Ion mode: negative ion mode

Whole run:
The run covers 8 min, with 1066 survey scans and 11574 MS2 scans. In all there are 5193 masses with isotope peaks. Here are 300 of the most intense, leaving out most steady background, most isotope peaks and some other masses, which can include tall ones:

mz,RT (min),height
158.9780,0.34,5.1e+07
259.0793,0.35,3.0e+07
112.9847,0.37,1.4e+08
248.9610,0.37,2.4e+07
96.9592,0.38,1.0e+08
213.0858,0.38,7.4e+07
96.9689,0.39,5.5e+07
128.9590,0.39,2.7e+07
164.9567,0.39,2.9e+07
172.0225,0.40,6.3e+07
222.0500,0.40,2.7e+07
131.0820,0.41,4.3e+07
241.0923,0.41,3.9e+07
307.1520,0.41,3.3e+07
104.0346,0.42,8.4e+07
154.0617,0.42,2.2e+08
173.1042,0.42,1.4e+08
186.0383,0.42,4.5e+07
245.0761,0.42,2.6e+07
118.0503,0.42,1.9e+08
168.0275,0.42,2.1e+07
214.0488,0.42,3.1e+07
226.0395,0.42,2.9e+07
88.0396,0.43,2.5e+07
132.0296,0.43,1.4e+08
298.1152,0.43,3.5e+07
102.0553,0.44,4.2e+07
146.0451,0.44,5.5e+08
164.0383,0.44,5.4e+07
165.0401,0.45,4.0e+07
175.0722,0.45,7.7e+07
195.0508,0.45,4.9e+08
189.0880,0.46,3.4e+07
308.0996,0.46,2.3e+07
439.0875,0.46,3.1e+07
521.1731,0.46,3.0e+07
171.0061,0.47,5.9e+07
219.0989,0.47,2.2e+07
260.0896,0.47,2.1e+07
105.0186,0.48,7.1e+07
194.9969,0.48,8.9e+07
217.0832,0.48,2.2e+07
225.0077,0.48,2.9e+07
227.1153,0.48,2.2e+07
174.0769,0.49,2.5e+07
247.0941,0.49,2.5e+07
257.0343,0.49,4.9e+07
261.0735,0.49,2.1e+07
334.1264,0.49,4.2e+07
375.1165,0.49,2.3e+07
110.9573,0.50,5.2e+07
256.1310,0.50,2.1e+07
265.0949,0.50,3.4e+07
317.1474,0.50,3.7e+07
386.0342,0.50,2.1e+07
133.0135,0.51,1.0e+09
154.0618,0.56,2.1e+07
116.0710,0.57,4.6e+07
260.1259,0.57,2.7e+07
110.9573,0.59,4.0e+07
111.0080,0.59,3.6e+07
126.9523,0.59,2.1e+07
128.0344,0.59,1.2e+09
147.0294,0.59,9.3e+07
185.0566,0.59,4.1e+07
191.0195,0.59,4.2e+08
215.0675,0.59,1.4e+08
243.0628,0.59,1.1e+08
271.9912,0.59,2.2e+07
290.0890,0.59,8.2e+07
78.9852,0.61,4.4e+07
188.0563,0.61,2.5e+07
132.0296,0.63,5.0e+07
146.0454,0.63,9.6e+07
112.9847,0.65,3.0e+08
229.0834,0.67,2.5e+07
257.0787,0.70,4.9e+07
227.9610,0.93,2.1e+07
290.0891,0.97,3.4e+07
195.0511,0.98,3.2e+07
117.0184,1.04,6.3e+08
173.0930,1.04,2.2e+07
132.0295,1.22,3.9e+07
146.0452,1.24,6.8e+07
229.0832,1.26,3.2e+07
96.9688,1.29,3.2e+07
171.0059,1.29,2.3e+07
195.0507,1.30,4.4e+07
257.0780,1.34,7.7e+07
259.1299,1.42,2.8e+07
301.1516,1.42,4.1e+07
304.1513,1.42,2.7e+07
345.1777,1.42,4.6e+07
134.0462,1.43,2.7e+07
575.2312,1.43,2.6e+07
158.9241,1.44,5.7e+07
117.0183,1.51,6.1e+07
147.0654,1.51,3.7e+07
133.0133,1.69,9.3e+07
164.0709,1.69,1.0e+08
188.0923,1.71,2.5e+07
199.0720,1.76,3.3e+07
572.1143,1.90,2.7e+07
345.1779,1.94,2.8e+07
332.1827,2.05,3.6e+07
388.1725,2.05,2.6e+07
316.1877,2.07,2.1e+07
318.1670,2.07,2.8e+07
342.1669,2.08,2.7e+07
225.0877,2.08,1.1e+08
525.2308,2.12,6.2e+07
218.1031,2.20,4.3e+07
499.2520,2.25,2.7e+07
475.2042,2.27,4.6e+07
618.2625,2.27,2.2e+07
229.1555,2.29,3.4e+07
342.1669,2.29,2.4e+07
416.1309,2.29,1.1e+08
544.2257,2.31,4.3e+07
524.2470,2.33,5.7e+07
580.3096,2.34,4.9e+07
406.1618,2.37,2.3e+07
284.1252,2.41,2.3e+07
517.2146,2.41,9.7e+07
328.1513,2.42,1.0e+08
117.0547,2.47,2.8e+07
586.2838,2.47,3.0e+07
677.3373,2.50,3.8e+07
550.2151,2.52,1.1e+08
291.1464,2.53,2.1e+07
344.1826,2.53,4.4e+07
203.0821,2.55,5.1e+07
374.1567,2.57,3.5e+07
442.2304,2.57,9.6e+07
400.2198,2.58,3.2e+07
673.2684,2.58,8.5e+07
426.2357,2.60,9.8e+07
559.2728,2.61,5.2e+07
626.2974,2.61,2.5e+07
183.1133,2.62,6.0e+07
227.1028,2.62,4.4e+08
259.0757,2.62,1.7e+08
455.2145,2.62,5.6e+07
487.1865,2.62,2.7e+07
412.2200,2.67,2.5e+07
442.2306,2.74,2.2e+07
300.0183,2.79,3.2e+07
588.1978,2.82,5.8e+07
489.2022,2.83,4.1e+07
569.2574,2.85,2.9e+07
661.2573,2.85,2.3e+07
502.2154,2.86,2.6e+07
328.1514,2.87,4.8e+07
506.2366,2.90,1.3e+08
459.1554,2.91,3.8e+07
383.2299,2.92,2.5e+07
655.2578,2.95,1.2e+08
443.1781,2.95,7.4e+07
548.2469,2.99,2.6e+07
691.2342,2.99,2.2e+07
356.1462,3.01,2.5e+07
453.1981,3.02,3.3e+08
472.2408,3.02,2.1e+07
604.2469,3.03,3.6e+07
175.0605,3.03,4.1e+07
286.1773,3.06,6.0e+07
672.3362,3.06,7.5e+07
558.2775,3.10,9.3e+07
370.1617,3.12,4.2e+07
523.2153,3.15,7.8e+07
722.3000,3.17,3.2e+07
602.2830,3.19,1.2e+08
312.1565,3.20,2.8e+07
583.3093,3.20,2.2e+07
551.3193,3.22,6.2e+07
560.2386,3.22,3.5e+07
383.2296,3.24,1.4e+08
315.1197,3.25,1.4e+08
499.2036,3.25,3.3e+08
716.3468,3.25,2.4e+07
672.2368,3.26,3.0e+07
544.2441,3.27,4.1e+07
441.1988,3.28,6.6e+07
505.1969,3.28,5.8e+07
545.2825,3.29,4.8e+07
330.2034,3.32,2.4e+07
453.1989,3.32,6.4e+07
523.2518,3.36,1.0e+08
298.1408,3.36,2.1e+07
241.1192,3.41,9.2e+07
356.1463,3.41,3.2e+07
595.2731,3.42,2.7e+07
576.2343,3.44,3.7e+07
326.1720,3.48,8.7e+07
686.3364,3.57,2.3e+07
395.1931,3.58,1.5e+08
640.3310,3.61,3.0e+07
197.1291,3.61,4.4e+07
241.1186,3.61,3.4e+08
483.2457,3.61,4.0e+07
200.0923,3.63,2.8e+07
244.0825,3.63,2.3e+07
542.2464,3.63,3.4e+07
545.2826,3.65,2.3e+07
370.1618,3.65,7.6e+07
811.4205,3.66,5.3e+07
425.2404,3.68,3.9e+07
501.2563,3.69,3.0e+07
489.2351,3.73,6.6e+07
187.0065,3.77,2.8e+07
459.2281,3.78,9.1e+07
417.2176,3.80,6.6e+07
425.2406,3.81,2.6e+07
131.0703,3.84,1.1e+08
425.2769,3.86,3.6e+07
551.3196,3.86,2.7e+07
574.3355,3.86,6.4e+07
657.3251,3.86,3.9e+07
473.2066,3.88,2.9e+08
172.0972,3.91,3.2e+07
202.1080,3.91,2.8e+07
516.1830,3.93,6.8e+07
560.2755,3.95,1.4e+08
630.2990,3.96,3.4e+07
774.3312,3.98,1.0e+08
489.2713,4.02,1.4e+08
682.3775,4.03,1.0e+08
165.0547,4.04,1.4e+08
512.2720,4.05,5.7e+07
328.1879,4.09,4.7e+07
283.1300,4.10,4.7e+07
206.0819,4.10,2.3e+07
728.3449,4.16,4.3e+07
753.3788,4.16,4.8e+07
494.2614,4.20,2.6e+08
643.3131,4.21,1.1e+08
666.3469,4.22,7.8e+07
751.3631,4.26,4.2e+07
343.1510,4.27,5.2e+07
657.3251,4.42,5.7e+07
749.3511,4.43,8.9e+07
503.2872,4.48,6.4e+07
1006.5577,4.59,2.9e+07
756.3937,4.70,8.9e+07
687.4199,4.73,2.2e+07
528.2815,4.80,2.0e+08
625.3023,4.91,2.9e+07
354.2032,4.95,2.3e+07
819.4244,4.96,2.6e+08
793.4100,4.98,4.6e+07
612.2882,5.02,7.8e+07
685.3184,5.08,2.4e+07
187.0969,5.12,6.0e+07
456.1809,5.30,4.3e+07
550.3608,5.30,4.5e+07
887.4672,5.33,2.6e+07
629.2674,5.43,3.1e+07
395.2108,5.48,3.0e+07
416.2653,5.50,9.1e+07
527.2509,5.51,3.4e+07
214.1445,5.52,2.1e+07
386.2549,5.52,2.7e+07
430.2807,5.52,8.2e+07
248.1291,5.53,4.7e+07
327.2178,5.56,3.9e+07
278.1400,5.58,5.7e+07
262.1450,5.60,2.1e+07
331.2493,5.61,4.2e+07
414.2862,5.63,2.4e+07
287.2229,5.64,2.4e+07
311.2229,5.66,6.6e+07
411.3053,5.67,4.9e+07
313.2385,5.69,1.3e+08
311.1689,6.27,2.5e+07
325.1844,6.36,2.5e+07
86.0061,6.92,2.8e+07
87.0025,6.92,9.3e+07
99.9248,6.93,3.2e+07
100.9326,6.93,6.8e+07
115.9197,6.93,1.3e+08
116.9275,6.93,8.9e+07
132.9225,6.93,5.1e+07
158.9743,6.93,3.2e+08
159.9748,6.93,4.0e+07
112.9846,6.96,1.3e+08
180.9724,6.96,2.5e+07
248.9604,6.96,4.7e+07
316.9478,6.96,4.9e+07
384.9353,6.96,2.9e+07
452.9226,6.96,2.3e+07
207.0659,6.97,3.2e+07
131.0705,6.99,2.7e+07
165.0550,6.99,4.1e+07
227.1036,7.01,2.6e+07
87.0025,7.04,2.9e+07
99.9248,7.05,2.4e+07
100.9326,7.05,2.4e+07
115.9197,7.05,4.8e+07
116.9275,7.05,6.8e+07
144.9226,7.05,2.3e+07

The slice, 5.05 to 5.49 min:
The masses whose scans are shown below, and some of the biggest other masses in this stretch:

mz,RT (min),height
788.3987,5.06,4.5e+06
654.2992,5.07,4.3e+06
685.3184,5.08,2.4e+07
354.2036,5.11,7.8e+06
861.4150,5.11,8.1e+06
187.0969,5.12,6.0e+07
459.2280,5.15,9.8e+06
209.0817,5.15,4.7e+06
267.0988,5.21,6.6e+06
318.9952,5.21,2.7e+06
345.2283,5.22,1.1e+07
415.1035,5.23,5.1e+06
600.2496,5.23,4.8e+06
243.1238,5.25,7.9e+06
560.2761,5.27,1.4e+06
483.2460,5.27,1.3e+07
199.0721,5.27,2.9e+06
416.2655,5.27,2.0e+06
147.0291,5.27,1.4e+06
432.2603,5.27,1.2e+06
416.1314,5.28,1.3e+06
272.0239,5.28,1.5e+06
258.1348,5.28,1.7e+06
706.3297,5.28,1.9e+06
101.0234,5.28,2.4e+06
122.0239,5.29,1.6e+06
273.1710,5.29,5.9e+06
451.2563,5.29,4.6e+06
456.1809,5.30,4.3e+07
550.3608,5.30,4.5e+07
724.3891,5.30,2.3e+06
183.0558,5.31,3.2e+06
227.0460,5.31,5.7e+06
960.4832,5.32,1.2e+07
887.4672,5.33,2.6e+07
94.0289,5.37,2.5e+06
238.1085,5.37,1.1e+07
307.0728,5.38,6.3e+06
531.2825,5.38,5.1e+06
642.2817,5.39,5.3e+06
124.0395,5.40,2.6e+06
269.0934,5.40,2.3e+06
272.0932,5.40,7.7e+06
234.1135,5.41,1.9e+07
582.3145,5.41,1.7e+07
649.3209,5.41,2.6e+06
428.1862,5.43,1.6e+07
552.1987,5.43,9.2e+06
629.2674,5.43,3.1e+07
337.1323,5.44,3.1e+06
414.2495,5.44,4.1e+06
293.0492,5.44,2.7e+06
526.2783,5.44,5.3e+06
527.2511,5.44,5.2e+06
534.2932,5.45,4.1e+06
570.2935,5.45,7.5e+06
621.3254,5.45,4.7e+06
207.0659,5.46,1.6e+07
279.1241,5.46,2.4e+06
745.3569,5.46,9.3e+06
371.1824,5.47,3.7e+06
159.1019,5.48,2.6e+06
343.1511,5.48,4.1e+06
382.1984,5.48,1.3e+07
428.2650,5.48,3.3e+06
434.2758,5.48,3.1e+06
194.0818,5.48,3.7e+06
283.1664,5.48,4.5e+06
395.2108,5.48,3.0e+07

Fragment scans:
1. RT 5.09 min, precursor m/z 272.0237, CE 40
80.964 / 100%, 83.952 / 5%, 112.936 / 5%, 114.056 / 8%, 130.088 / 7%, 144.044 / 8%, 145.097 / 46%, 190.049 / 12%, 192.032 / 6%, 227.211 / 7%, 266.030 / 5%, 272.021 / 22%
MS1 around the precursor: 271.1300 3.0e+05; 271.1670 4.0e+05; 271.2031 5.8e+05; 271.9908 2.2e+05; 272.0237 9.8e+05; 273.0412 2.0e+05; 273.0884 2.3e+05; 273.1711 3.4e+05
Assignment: Ion formula C10H10NO6S-; adduct and structure open. (p = 0.98). Likely class: Organic sulfuric acids and derivatives. Another ion of the same compound would help confirm this.
Peaks: 272.021 precursor; 190.049 C10H8NO3- (loss of H2O3S); 144.044 C9H6NO-; 80.964 HO3S-

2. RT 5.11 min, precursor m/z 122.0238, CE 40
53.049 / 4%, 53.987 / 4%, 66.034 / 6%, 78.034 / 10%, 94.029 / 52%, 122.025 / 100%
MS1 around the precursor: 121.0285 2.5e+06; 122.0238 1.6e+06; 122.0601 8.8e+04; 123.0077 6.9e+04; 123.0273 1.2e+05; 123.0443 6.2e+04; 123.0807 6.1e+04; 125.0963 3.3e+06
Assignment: Losses from the precursor: CO to 94.029, CO2 to 78.034. Ranked ion formulas (unconfirmed): C6H4NO2- 0.86. Top candidate: [M-H]- of C6H5NO2. Assuming C6H4NO2-: fragments: 94.029 C5H4NO-, 78.034 C5H4N-, 66.034 C4H4N-. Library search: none.

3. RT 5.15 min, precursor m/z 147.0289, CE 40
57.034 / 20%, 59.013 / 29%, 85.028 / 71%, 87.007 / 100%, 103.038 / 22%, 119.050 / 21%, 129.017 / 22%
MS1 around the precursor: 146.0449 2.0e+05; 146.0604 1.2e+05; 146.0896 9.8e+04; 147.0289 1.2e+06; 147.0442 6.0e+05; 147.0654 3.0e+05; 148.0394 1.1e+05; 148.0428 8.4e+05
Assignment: Ion formula C5H7O5-; adduct and structure open. (p = 1.00).
Peaks: 129.017 C5H5O4- (loss of H2O); 103.038 C4H7O3- (loss of CO2); 87.007 C3H3O3- (loss of C2H4O2); 85.028 C4H5O2- (loss of CH2O3); 59.013 C2H3O2- (loss of C3H4O3); 57.034 C3H5O- (loss of C2H2O4)

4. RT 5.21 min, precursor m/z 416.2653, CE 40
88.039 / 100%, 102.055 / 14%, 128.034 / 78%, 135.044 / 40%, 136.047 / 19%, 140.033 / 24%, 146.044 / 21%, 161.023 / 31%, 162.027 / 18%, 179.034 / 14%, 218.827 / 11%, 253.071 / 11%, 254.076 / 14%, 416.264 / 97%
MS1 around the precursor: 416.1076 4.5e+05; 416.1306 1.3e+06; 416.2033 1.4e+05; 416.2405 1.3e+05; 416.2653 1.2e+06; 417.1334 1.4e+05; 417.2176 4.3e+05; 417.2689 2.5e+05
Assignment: Ion formula probably C21H38NO7-. (p = 0.51) The spectrum may be mixed.
Peaks: 416.264 precursor; 179.034 C9H7O4-; 161.023 C9H5O3-; 146.044 C5H8NO4-; 140.033 C6H6NO3-; 135.044 C8H7O2-; 128.034 C5H6NO3-; 102.055 C4H8NO2-; 88.039 C3H6NO2-

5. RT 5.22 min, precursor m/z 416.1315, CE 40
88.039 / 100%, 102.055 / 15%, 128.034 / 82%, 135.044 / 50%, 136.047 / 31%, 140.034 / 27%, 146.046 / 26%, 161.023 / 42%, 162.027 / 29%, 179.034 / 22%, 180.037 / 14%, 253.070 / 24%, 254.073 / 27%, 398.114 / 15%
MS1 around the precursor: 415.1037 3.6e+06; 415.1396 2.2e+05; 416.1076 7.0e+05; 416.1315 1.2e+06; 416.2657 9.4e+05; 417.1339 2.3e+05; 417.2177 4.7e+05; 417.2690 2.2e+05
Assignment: Ion C16H22N3O10-, likely [M-H]- of C16H23N3O10; structure open. A better scan would help confirm this. (p = 0.79) The spectrum may be mixed.
Peaks: 398.114 C16H20N3O9- (loss of H2O); 253.070 C12H13O6-; 179.034 C9H7O4-; 161.023 C9H5O3-; 146.046 C5H8NO4-; 140.034 C6H6NO3-; 135.044 C8H7O2-; 128.034 C5H6NO3-; 102.055 C4H8NO2-; 88.039 C3H6NO2-

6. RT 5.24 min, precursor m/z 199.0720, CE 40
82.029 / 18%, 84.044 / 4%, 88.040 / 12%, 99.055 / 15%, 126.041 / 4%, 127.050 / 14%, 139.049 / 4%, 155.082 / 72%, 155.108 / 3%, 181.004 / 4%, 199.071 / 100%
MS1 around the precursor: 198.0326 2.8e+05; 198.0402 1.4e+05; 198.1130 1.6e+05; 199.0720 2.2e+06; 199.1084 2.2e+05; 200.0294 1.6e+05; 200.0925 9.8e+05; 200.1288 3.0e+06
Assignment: [M-H]- of C8H12N2O4; a weak lead is 2-[[(2S)-5-oxopyrrolidine-2-carbonyl]amino]propanoic acid, CC(NC(=O)C1CCC(=O)N1)C(=O)O or something close to it. (p = 0.52). Likely class: Carboxylic acids and derivatives.
Peaks: 199.071 precursor; 155.082 C7H11N2O2- (loss of CO2); 139.049 C6H7N2O2- (loss of C2H4O2); 127.050 C5H7N2O2- (loss of C3H4O2); 99.055 C4H7N2O-; 88.040 C3H6NO2-; 84.044 C4H6NO-; 82.029 C4H4NO-
Structure candidates for C8H12N2O4 [M-H]-, most likely first: 2-[[(2S)-5-oxopyrrolidine-2-carbonyl]amino]propanoic acid, CC(NC(=O)C1CCC(=O)N1)C(=O)O: 0.42; CC(NC1=NC(C(=O)O)CC1)C(=O)O: 0.03; other: 0.55

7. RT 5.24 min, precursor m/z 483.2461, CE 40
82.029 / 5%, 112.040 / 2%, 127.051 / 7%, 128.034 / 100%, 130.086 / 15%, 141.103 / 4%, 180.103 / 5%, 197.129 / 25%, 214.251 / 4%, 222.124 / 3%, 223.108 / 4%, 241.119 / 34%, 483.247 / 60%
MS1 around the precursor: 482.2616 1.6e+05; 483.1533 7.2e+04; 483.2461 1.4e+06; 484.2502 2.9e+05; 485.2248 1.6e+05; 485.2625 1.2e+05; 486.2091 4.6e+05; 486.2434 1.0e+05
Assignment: Fragments with one fitting formula: 128.034 C5H6NO3-. Ranked ion formulas (unconfirmed): C22H35N4O8- 0.14. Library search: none.

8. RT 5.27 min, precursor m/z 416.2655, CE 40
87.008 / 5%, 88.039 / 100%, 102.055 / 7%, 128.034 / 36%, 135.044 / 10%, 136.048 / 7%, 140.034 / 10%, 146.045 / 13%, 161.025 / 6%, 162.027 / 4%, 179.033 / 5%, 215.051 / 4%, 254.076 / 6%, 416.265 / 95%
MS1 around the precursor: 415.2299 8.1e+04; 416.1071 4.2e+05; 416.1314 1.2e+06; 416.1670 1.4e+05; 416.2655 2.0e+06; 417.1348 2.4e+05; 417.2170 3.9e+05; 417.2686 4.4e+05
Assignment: Ion formula probably C21H38NO7-. (p = 0.51).
Peaks: 416.265 precursor; 179.033 C9H7O4-; 146.045 C5H8NO4-; 140.034 C6H6NO3-; 135.044 C8H7O2-; 128.034 C5H6NO3-; 102.055 C4H8NO2-; 88.039 C3H6NO2-; 87.008 C3H3O3-

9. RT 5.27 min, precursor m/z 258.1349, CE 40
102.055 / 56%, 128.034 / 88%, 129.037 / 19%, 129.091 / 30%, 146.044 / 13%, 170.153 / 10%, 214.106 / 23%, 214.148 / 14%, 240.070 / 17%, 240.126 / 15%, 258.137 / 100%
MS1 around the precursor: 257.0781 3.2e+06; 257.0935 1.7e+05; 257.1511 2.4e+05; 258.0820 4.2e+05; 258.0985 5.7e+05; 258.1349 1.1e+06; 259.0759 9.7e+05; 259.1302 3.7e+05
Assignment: Losses from the precursor: C5H7NO3 to 129.091. Ranked ion formulas (unconfirmed): C12H20NO5- 0.92. Top candidate: [M-H]- of C12H21NO5. Assuming C12H20NO5-: fragments: 214.106 C10H16NO4-, 170.153 C10H20NO-, 146.044 C5H8NO4-, 129.091 C7H13O2-, 128.034 C5H6NO3-, 102.055 C4H8NO2-. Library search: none. The spectrum may be mixed.

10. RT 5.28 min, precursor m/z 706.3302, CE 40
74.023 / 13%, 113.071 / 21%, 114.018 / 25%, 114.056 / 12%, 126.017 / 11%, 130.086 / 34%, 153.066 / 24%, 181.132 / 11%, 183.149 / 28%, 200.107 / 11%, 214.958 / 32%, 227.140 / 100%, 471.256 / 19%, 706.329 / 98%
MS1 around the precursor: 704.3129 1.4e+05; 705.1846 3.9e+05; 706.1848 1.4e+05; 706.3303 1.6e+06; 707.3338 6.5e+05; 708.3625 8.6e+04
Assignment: Fragments with one fitting formula: 114.056 C5H8NO2-, 114.018 C4H4NO3-, 113.071 C5H9N2O-, 74.023 C2H4NO2-. Formula: undetermined. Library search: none.

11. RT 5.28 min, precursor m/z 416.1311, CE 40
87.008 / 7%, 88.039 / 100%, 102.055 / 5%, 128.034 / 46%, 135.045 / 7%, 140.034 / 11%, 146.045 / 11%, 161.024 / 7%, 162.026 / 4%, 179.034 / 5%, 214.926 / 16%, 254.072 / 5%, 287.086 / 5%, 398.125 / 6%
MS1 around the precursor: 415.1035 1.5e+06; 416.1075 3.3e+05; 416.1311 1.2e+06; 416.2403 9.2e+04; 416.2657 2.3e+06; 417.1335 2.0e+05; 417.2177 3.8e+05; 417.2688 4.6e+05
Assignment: Ion C16H22N3O10-, likely [M-H]- of C16H23N3O10; structure open. A better scan would help confirm this. (p = 0.79) The spectrum may be mixed.
Peaks: 287.086 C11H15N2O7-; 179.034 C9H7O4-; 161.024 C9H5O3-; 146.045 C5H8NO4-; 140.034 C6H6NO3-; 135.045 C8H7O2-; 128.034 C5H6NO3-; 102.055 C4H8NO2-; 88.039 C3H6NO2-; 87.008 C3H3O3-

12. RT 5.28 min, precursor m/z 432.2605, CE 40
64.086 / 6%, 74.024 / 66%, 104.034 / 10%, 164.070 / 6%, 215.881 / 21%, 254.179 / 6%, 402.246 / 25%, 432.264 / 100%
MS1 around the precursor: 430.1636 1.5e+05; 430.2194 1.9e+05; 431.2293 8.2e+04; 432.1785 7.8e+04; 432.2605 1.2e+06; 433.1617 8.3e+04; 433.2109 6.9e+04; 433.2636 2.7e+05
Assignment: Losses from the precursor: CH2O to 402.246. Fragments with one fitting formula: 104.034 C3H6NO3-, 74.024 C2H4NO2-. Commonly read as 74.024 (glycinate), though other structures fit. Formula: undetermined. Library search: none.

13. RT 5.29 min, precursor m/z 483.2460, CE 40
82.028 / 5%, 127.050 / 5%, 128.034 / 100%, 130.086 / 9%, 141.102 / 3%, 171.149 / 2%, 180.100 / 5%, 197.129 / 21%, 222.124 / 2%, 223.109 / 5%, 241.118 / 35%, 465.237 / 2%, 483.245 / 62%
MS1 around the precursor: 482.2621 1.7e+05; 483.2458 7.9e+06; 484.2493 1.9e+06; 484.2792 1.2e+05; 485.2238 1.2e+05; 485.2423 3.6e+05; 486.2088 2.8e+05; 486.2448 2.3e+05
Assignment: Ion formula C22H35N4O8-; adduct and structure open. (p = 0.94). Likely class: Polypeptides.
Peaks: 483.245 precursor; 241.118 C11H17N2O4-; 197.129 C10H17N2O2-; 130.086 C6H12NO2-; 128.034 C5H6NO3-; 127.050 C5H7N2O2-; 82.028 C4H4NO-

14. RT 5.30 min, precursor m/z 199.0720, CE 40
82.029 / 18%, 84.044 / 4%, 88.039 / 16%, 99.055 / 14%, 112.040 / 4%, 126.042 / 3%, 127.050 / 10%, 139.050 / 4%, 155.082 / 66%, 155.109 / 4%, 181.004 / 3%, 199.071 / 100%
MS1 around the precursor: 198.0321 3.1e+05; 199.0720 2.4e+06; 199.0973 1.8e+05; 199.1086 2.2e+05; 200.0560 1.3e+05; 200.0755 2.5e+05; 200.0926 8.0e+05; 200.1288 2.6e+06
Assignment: [M-H]- of C8H12N2O4; a weak lead is 2-[[(2S)-5-oxopyrrolidine-2-carbonyl]amino]propanoic acid, CC(NC(=O)C1CCC(=O)N1)C(=O)O or something close to it. (p = 0.52). Likely class: Carboxylic acids and derivatives.
Peaks: 199.071 precursor; 155.082 C7H11N2O2- (loss of CO2); 139.050 C6H7N2O2- (loss of C2H4O2); 127.050 C5H7N2O2- (loss of C3H4O2); 112.040 C5H6NO2- (loss of C3H5NO2); 99.055 C4H7N2O-; 88.039 C3H6NO2-; 84.044 C4H6NO-; 82.029 C4H4NO-
Structure candidates for C8H12N2O4 [M-H]-, most likely first: 2-[[(2S)-5-oxopyrrolidine-2-carbonyl]amino]propanoic acid, CC(NC(=O)C1CCC(=O)N1)C(=O)O: 0.42; CC(NC1=NC(C(=O)O)CC1)C(=O)O: 0.03; other: 0.55

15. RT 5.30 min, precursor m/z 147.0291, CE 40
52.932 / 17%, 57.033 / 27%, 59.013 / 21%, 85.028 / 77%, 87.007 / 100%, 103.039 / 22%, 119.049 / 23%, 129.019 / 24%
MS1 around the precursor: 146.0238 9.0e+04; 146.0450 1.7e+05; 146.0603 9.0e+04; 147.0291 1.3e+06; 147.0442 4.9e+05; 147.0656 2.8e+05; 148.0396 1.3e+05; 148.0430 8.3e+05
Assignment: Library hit: Citramalic acid; C5H8O5; [M-H]-; CC(O)(CC(=O)O)C(=O)O. A positional isomer or stereoisomer could give the same spectrum.
Peaks: 129.019 C5H5O4- (loss of H2O); 103.039 C4H7O3- (loss of CO2); 87.007 C3H3O3- (loss of C2H4O2); 85.028 C4H5O2- (loss of CH2O3); 59.013 C2H3O2- acetate or sugar cross-ring ion; 57.033 C3H5O- (loss of C2H2O4)

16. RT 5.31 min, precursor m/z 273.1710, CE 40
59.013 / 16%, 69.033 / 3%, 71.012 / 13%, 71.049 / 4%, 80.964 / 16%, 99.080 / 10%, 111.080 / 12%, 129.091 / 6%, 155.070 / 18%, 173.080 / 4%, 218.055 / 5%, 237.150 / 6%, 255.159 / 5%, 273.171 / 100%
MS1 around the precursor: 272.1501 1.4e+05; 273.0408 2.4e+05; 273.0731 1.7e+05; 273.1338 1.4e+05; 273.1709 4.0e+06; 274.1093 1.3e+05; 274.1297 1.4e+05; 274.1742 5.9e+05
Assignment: Tentatively the lipid FA 14:1;O3 (C14H26O5, [M-H]-). (p = 0.60).
Peaks: 273.171 precursor; 255.159 C14H23O4- (loss of H2O); 237.150 C14H21O3- (loss of 2 H2O); 173.080 C8H13O4-; 155.070 C8H11O3-; 129.091 C7H13O2-; 111.080 C7H11O-; 99.080 C6H11O-; 71.049 C4H7O-; 71.012 C3H3O2-; 69.033 C4H5O-; 59.013 C2H3O2-

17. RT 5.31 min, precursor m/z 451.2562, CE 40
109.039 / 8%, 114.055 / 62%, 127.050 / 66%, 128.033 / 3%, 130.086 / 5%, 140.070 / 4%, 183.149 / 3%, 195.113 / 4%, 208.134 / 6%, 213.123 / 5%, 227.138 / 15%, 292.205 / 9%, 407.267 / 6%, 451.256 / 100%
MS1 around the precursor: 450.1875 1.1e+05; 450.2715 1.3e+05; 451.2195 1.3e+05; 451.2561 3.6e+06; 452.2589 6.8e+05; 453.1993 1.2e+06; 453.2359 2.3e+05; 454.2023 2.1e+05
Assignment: Ion C22H35N4O6-, likely [M-H]- of C22H36N4O6; structure open. A better scan would help confirm this. (p = 0.93).
Peaks: 451.256 precursor; 292.205 C21H26N-; 227.138 C11H19N2O3-; 213.123 C10H17N2O3-; 208.134 C12H18NO2-; 195.113 C10H15N2O2-; 183.149 C10H19N2O-; 140.070 C7H10NO2-; 130.086 C6H12NO2-; 128.033 C5H6NO3-; 127.050 C5H7N2O2-; 114.055 C5H8NO2-; 109.039 C5H5N2O-

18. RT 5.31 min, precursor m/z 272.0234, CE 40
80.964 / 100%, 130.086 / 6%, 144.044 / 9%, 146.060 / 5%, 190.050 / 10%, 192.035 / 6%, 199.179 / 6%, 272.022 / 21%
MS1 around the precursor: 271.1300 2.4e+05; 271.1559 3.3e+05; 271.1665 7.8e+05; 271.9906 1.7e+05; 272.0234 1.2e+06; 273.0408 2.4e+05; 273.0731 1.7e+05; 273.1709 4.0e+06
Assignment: Ranked ion formulas (unconfirmed): C10H10NO6S- 0.71. Assuming C10H10NO6S-: fragment formulas: 190.050 C10H8NO3-, 146.060 C9H8NO-, 144.044 C9H6NO-, 80.964 HO3S-. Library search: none.

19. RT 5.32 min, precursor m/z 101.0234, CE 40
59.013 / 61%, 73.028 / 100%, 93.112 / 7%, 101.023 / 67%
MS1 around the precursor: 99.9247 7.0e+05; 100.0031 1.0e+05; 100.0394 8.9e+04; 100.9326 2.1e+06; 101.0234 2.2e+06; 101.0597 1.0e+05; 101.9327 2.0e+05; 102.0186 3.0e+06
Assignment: Ion formula C4H5O3-; adduct and structure open. A better scan would help confirm this. (p = 0.95) The spectrum may be mixed.
Peaks: 101.023 precursor; 73.028 C3H5O2- (loss of CO); 59.013 C2H3O2- (loss of C2H2O)

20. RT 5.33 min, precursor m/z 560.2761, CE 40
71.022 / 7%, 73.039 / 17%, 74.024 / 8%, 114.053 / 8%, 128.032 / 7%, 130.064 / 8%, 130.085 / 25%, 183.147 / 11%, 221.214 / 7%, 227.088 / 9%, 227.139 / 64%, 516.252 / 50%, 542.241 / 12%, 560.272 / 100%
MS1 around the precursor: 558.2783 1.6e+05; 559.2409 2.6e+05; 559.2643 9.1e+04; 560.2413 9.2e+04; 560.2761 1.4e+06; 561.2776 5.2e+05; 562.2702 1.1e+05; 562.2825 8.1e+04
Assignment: Ion formula probably C24H42N5O8S-. (p = 0.73).
Peaks: 560.272 precursor; 227.139 C11H19N2O3-; 130.085 C6H12NO2-; 74.024 C2H4NO2-; 73.039 C2H5N2O-

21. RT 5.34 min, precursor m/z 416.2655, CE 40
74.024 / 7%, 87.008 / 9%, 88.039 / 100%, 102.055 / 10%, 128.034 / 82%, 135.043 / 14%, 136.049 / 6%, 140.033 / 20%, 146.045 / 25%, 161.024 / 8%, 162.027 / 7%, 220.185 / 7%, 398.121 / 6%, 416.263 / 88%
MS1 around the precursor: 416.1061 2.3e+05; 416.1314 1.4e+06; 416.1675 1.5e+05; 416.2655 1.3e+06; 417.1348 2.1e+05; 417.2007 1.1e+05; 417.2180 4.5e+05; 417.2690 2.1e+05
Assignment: Ion formula probably C21H38NO7-. (p = 0.51) The spectrum may be mixed.
Peaks: 416.263 precursor; 161.024 C9H5O3-; 146.045 C5H8NO4-; 135.043 C8H7O2-; 128.034 C5H6NO3-; 102.055 C4H8NO2-; 88.039 C3H6NO2-; 87.008 C3H3O3-; 74.024 C2H4NO2-

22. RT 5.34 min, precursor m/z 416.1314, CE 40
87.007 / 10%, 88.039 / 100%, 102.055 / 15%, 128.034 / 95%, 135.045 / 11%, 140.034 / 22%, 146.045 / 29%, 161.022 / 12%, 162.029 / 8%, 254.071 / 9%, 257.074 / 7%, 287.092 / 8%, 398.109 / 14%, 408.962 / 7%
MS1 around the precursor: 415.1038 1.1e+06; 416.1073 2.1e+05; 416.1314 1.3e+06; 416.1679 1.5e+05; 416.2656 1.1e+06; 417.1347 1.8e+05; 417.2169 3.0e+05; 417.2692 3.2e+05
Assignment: Fragments with one fitting formula: 140.034 C6H6NO3-, 128.034 C5H6NO3-, 102.055 C4H8NO2-, 88.039 C3H6NO2-, 87.007 C3H3O3-. Formula: undetermined. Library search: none. The spectrum may be mixed.

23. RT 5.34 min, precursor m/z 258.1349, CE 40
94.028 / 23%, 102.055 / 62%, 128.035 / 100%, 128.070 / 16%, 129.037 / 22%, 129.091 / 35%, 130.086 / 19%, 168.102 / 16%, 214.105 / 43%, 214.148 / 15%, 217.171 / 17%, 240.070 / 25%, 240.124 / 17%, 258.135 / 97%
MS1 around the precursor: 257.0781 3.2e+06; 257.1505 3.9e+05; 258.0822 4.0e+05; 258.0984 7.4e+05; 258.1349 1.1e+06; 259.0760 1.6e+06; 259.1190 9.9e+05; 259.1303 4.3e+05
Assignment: Losses from the precursor: C5H7NO3 to 129.091. Ranked ion formulas (unconfirmed): C12H20NO5- 0.92. Top candidate: [M-H]- of C12H21NO5. Assuming C12H20NO5-: peaks explained: 240.124 C12H18NO4-, 214.105 C10H16NO4-, 168.102 C9H14NO2-, 130.086 C6H12NO2-, 129.091 C7H13O2-, 128.070 C6H10NO2-, 128.035 C5H6NO3-, 102.055 C4H8NO2-, 94.028 C5H4NO-. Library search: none. The spectrum may be mixed.

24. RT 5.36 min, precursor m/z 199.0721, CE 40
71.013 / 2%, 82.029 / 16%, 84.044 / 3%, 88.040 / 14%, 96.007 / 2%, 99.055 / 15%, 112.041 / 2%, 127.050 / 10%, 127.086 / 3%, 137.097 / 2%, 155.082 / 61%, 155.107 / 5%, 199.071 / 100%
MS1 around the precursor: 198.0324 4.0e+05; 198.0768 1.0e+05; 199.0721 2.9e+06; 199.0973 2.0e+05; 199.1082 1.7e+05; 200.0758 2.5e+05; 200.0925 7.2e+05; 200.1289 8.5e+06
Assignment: [M-H]- of C8H12N2O4; a weak lead is 2-[[(2S)-5-oxopyrrolidine-2-carbonyl]amino]propanoic acid, CC(NC(=O)C1CCC(=O)N1)C(=O)O or something close to it. (p = 0.52).
Peaks: 199.071 precursor; 155.082 C7H11N2O2- (loss of CO2); 127.086 C6H11N2O- (loss of C2O3); 127.050 C5H7N2O2- (loss of C3H4O2); 99.055 C4H7N2O-; 88.040 C3H6NO2-; 84.044 C4H6NO-; 82.029 C4H4NO-
Structure candidates for C8H12N2O4 [M-H]-, most likely first: 2-[[(2S)-5-oxopyrrolidine-2-carbonyl]amino]propanoic acid, CC(NC(=O)C1CCC(=O)N1)C(=O)O: 0.42; CC(NC1=NC(C(=O)O)CC1)C(=O)O: 0.03; other: 0.55

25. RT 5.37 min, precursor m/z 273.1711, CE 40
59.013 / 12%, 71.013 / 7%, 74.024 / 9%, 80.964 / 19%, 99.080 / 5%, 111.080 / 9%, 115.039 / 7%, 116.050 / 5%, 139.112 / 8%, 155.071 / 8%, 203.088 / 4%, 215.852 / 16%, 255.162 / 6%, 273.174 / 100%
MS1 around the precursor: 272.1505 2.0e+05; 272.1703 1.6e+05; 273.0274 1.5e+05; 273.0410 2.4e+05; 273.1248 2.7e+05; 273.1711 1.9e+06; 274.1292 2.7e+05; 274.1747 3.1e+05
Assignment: Fragments with one fitting formula: 116.050 C8H6N-, 115.039 C5H7O3-, 71.013 C3H3O2-, 59.013 C2H3O2-. Formula: undetermined. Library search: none.

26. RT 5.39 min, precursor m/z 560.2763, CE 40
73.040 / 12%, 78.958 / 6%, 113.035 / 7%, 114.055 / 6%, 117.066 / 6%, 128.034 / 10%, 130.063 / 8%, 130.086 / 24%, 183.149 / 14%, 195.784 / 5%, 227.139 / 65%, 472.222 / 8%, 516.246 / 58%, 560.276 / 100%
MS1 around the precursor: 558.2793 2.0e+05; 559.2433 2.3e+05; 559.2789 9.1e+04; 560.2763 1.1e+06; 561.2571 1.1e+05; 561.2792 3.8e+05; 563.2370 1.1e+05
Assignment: Fragments with one fitting formula: 73.040 C2H5N2O-. Ranked ion formulas (unconfirmed): C32H38N3O6- 0.08. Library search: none.

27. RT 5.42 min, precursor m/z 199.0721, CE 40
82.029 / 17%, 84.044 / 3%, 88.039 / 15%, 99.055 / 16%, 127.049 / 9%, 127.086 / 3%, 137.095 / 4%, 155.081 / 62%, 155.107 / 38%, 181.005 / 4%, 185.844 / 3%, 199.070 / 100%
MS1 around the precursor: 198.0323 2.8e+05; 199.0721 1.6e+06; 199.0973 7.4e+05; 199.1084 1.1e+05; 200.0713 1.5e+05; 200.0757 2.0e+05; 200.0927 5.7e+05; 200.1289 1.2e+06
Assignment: [M-H]- of C8H12N2O4; a weak lead is 2-[[(2S)-5-oxopyrrolidine-2-carbonyl]amino]propanoic acid, CC(NC(=O)C1CCC(=O)N1)C(=O)O or something close to it. (p = 0.52). Likely class: Carboxylic acids and derivatives.
Peaks: 199.070 precursor; 155.081 C7H11N2O2- (loss of CO2); 127.086 C6H11N2O- (loss of C2O3); 127.049 C5H7N2O2- (loss of C3H4O2); 99.055 C4H7N2O-; 88.039 C3H6NO2-; 84.044 C4H6NO-; 82.029 C4H4NO-
Structure candidates for C8H12N2O4 [M-H]-, most likely first: 2-[[(2S)-5-oxopyrrolidine-2-carbonyl]amino]propanoic acid, CC(NC(=O)C1CCC(=O)N1)C(=O)O: 0.41; CC(NC1=NC(C(=O)O)CC1)C(=O)O: 0.03; other: 0.56

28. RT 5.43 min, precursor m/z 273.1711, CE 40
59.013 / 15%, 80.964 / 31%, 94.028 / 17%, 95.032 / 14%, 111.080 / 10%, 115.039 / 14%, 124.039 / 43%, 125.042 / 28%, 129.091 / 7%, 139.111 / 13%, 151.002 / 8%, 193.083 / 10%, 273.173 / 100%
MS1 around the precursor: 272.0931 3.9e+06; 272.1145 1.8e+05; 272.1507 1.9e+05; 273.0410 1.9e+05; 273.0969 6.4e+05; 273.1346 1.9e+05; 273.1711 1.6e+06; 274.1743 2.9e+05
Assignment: Fragments with one fitting formula: 115.039 C5H7O3-, 59.013 C2H3O2-. Formula: undetermined. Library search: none.

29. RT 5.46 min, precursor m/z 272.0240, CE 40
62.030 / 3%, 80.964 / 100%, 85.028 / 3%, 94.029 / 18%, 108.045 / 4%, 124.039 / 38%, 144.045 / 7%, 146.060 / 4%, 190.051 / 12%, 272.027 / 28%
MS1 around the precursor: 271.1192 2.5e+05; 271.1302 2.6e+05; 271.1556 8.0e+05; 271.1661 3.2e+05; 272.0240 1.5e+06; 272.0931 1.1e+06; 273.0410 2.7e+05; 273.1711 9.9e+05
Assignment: Ranked ion formulas (unconfirmed): C10H10NO6S- 0.51. Assuming C10H10NO6S-: fragment formulas: 144.045 C9H6NO-, 124.039 C6H6NO2-, 94.029 C5H4NO-, 80.964 HO3S-. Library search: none. The spectrum may be mixed.

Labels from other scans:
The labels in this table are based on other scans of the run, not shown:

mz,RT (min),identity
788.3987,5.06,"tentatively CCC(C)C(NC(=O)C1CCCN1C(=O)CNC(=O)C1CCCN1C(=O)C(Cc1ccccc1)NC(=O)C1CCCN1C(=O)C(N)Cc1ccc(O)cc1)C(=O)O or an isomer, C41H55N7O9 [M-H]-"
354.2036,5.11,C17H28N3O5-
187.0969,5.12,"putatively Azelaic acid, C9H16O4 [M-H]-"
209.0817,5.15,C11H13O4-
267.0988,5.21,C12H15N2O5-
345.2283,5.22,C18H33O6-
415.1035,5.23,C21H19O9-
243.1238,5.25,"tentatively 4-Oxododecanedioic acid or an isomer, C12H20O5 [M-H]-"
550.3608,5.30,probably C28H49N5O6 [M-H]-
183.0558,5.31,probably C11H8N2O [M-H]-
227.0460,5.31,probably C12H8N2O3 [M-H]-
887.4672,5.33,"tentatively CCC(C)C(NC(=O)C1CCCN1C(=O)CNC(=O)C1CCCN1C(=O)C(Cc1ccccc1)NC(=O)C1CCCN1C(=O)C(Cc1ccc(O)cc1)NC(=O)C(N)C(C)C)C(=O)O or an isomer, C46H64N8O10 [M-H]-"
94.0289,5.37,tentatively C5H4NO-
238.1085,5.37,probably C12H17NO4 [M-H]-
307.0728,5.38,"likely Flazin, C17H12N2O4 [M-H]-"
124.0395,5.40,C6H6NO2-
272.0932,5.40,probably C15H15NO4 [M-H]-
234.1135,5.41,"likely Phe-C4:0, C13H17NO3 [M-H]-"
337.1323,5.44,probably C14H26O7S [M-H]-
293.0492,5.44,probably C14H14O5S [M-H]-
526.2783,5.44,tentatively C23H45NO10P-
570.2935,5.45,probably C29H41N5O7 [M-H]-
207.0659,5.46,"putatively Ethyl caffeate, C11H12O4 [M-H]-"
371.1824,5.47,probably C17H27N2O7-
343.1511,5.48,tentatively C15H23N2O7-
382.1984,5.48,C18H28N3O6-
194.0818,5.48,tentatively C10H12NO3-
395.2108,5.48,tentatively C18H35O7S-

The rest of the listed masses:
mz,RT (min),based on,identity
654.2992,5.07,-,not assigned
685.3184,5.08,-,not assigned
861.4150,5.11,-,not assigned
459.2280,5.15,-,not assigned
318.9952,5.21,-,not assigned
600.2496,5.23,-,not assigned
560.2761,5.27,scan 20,tentatively C24H42N5O8S-
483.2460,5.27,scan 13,C22H35N4O8-
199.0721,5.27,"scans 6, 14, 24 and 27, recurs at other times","tentatively 2-[[(2S)-5-oxopyrrolidine-2-carbonyl]amino]propanoic acid or an isomer, C8H12N2O4 [M-H]- (perhaps background, or a peak's tail)"
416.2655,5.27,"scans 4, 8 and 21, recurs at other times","tentatively C21H38NO7- (the spectrum may be mixed) (perhaps background, or a peak's tail)"
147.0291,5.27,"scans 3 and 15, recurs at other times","putatively Citramalic acid, C5H8O5 [M-H]- (perhaps background, or a peak's tail)"
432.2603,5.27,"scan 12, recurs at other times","not assigned (perhaps background, or a peak's tail)"
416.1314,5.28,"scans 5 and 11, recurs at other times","probably C16H23N3O10 [M-H]- (the spectrum may be mixed) (perhaps background, or a peak's tail)"
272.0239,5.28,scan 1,probably C10H10NO6S-
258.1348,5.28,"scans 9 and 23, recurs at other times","not assigned (perhaps background, or a peak's tail)"
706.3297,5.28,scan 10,not assigned
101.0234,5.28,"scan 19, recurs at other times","probably C4H5O3- (the spectrum may be mixed) (perhaps background, or a peak's tail)"
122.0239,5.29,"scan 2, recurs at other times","not assigned (perhaps background, or a peak's tail)"
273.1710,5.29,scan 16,"tentatively FA 14:1;O3, C14H26O5 [M-H]-"
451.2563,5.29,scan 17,probably C22H36N4O6 [M-H]-
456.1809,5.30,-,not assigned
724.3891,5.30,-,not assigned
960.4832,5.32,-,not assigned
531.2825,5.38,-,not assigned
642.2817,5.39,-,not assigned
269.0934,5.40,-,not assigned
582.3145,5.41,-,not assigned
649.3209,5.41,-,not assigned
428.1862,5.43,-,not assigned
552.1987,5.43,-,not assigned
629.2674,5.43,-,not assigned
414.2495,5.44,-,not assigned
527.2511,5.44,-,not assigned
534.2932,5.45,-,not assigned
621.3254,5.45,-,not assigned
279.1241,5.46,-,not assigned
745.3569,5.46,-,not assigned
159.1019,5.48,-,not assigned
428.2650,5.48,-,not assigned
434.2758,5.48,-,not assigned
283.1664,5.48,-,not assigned